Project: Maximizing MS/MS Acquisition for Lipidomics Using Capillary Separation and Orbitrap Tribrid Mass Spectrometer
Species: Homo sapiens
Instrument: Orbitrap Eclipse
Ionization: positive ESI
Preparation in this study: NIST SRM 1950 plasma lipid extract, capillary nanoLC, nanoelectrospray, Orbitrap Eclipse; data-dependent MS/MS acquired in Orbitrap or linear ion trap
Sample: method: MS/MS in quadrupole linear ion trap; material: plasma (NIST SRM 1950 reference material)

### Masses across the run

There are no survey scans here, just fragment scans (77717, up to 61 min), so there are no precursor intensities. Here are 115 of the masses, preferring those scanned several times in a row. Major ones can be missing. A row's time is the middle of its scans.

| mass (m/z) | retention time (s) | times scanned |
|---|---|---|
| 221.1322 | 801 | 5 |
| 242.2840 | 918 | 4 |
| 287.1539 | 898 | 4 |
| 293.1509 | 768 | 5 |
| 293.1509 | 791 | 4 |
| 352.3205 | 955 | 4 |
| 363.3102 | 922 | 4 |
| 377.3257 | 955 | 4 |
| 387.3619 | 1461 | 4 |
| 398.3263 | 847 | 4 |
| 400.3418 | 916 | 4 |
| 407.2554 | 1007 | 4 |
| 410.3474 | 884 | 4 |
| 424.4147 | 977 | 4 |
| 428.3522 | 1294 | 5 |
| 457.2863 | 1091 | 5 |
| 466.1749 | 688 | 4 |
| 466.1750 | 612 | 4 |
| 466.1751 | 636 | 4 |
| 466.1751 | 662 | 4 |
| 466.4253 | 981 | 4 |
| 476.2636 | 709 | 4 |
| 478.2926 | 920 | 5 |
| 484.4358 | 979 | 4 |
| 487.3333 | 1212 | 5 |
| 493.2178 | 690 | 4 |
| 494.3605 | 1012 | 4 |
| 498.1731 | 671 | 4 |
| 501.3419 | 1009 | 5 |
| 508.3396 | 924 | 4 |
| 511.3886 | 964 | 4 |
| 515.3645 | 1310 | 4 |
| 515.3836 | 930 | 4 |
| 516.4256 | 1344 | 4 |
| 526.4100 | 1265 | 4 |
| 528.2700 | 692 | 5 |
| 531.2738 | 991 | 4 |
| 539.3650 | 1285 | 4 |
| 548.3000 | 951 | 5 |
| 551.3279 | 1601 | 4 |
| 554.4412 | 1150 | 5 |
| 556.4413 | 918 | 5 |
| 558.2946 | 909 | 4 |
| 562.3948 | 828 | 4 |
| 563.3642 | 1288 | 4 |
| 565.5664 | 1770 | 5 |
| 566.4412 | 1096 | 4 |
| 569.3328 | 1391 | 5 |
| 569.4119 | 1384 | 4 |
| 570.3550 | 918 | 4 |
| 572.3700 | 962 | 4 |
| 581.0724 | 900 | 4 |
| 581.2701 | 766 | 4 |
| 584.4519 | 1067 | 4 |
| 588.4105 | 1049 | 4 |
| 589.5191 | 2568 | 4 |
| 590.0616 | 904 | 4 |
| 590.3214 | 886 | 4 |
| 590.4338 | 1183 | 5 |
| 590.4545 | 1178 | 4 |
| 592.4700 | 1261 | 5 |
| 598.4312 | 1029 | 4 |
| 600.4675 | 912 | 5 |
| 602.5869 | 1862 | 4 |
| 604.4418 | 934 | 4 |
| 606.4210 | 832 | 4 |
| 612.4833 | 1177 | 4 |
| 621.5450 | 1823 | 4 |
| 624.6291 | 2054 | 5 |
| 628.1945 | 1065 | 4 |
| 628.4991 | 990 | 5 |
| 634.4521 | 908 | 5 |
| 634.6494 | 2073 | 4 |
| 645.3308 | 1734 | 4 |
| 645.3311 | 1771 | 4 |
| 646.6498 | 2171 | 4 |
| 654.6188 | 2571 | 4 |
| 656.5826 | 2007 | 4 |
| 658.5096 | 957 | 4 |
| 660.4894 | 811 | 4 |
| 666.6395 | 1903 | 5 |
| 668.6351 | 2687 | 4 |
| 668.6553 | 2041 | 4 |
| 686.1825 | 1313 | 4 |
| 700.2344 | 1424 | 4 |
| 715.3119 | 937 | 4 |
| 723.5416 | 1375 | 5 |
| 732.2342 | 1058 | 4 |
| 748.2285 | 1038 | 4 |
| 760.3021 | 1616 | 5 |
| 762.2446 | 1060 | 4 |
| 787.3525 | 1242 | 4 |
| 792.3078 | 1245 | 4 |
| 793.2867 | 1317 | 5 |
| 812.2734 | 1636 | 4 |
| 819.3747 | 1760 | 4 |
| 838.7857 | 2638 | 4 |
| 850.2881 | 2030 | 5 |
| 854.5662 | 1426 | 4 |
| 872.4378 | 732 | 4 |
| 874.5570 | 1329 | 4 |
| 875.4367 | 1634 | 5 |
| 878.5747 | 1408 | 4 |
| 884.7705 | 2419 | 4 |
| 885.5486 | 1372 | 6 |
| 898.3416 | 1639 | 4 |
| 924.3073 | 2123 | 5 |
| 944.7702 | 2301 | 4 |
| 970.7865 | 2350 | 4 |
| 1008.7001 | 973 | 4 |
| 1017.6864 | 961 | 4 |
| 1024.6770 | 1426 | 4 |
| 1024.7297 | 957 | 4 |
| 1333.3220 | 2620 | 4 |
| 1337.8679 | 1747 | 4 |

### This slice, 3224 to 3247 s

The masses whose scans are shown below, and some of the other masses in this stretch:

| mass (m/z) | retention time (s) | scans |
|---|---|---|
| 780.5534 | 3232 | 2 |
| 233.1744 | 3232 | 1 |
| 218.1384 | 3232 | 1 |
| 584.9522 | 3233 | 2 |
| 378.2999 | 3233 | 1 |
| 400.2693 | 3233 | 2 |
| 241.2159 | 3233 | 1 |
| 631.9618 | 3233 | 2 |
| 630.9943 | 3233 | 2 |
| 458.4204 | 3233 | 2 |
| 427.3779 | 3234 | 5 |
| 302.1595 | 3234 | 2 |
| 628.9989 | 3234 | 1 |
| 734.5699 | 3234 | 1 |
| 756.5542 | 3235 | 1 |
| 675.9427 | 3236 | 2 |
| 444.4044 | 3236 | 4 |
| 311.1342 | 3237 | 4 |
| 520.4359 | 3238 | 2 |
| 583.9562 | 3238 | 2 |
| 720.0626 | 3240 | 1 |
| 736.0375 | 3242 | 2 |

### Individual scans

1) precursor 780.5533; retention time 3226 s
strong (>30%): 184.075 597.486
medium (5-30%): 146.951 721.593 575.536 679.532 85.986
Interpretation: Probably PC 36:5, C44H78NO8P, as [M+H]+.
Annotated peaks:
184.075 C12H10NO+
575.536 C38H71O3+
597.486 C39H65O4+

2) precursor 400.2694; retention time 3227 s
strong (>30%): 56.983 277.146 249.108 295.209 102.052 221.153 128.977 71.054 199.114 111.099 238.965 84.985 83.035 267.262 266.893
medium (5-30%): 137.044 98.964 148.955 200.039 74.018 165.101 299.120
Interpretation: Tentative composition C21H38NO6+. This scan alone may not settle the call. Some main peaks are unassigned, so the spectrum may be mixed.

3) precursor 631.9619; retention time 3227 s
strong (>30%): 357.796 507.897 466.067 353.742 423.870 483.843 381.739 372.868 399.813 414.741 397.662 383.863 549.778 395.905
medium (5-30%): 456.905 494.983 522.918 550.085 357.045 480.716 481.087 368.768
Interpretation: Reads as inorganic or metal-containing ion.

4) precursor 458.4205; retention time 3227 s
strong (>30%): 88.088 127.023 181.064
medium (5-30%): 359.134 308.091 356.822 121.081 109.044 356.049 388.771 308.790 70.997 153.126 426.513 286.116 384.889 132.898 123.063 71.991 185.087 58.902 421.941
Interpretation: Tentative composition C27H56NO4+. Some main peaks are unassigned, so the spectrum may be mixed.

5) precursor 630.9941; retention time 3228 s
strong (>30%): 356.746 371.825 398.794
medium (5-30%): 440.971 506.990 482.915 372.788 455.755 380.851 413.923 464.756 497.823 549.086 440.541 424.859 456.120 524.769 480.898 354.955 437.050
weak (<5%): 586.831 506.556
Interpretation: Reads as inorganic or metal-containing ion.

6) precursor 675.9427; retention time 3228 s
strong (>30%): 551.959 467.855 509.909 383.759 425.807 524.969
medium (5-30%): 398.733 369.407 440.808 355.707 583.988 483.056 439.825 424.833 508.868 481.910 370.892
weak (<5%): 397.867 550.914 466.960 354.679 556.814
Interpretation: Reads as inorganic or metal-containing ion.

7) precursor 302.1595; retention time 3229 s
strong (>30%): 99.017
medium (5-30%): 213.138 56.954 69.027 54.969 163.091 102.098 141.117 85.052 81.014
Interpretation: Ion formula C14H24NO6+; adduct and structure open. This scan alone may not settle the call. Some main peaks are unassigned, so the spectrum may be mixed.

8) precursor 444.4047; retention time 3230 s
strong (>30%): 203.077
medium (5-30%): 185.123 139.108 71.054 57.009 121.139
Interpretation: Ion formula C26H54NO4+; adduct and structure open. This scan alone may not settle the call. Some main peaks are unassigned, so the spectrum may be mixed.

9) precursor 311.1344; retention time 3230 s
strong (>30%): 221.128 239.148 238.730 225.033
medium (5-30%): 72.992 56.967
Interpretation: Reads as siloxane background ion. This scan alone may not settle the call.

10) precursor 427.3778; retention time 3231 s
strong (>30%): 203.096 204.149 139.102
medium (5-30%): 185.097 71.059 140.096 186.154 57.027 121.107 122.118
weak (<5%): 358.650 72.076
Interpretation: Ion formula C26H51O4+; adduct and structure open. This scan alone may not settle the call. Some main peaks are unassigned, so the spectrum may be mixed.

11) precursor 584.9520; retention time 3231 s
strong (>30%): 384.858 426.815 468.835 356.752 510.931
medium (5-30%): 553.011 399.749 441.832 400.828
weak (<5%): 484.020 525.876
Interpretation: Reads as inorganic or metal-containing ion.

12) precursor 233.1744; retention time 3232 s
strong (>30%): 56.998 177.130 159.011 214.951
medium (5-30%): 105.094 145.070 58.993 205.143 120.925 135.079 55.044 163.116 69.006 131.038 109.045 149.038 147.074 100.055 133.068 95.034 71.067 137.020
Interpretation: Tentative composition C12H25O4+. This scan alone may not settle the call. Some main peaks are unassigned, so the spectrum may be mixed.

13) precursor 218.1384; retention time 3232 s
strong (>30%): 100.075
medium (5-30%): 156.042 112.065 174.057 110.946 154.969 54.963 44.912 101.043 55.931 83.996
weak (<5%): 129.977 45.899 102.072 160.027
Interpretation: Ion formula C10H20NO4+; adduct and structure open.
Annotated peaks:
100.075 C5H10NO+

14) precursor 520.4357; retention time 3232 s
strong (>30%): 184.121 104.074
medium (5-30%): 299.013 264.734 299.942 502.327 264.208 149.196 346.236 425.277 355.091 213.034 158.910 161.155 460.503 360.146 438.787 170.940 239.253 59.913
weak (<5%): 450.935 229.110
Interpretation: Tentative composition C32H58NO4+. This scan alone may not settle the call. Some main peaks are unassigned, so the spectrum may be mixed.

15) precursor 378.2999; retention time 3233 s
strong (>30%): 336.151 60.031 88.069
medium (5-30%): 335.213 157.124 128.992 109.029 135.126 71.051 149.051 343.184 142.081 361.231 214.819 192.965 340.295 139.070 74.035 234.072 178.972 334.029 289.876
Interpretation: Tentative composition C23H40NO3+. Some main peaks are unassigned, so the spectrum may be mixed.

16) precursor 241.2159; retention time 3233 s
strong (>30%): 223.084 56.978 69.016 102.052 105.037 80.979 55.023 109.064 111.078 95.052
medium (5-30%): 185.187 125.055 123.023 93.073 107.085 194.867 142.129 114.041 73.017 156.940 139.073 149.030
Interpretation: No confident formula. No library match.

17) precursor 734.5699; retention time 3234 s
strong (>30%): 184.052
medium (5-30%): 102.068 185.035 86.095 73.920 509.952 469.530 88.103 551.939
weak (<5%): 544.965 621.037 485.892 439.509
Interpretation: A weak lead: PC 32:0, C40H80NO8P, [M+H]+.
Annotated peaks:
185.035 C8H10O3P+

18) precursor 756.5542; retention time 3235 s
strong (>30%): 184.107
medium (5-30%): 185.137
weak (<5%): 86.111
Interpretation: Tentative composition C40H80NNaO8P+. Another ion of the same compound would help confirm this.

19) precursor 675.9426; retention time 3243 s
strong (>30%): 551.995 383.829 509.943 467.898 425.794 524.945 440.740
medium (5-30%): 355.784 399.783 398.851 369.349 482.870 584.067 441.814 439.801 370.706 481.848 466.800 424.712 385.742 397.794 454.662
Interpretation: Reads as inorganic or metal-containing ion.

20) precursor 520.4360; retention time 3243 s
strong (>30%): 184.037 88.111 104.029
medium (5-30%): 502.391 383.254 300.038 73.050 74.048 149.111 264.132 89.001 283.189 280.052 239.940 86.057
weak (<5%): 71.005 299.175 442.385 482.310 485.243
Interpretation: Tentative composition C32H58NO4+. This scan alone may not settle the call. Some main peaks are unassigned, so the spectrum may be mixed.

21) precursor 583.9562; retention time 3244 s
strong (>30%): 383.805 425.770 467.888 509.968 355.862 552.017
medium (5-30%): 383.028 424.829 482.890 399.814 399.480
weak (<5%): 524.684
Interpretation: Reads as inorganic or metal-containing ion.

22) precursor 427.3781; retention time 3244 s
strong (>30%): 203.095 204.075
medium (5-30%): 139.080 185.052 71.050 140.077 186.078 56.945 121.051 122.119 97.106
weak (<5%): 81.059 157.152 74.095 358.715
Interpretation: Ion formula C26H51O4+; adduct and structure open. This scan alone may not settle the call. Some main peaks are unassigned, so the spectrum may be mixed.

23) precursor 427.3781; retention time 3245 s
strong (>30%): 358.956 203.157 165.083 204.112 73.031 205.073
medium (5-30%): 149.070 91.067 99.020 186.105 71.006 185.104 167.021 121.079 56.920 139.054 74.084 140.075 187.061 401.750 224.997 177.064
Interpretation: Ion formula C26H51O4+; adduct and structure open. This scan alone may not settle the call. Some main peaks are unassigned, so the spectrum may be mixed.

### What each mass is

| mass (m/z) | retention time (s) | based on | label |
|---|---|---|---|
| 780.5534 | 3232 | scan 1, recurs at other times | likely PC 36:5, C44H78NO8P [M+H]+ (perhaps background, or a peak's tail) |
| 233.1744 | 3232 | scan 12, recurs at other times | tentatively C12H25O4+ (the spectrum may be mixed) (perhaps background, or a peak's tail) |
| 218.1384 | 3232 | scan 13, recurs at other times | C10H20NO4+ (perhaps background, or a peak's tail) |
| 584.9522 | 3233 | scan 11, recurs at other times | probably an inorganic or metal-containing ion (perhaps background, or a peak's tail) |
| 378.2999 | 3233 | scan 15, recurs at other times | tentatively C23H40NO3+ (the spectrum may be mixed) (perhaps background, or a peak's tail) |
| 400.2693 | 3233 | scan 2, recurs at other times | tentatively C21H38NO6+ (the spectrum may be mixed) (perhaps background, or a peak's tail) |
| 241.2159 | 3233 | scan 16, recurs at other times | unassigned (perhaps background, or a peak's tail) |
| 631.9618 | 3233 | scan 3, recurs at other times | probably an inorganic or metal-containing ion (perhaps background, or a peak's tail) |
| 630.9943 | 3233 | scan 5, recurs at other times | probably an inorganic or metal-containing ion (perhaps background, or a peak's tail) |
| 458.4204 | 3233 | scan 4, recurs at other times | tentatively C27H56NO4+ (the spectrum may be mixed) (perhaps background, or a peak's tail) |
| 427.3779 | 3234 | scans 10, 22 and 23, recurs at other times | probably C26H51O4+ (the spectrum may be mixed) (perhaps background, or a peak's tail) |
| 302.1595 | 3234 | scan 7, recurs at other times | probably C14H24NO6+ (the spectrum may be mixed) (perhaps background, or a peak's tail) |
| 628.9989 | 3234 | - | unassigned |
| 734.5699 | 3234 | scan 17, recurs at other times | tentatively PC 32:0, C40H80NO8P [M+H]+ (perhaps background, or a peak's tail) |
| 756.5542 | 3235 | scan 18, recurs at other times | tentatively C40H80NNaO8P+ (perhaps background, or a peak's tail) |
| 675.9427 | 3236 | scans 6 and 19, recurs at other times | probably an inorganic or metal-containing ion (perhaps background, or a peak's tail) |
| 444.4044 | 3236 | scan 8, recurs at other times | probably C26H54NO4+ (the spectrum may be mixed) (perhaps background, or a peak's tail) |
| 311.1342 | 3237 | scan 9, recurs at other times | probably a siloxane background ion (perhaps background, or a peak's tail) |
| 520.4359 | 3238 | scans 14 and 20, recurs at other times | tentatively C32H58NO4+ (the spectrum may be mixed) (perhaps background, or a peak's tail) |
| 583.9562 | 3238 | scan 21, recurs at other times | probably an inorganic or metal-containing ion (perhaps background, or a peak's tail) |
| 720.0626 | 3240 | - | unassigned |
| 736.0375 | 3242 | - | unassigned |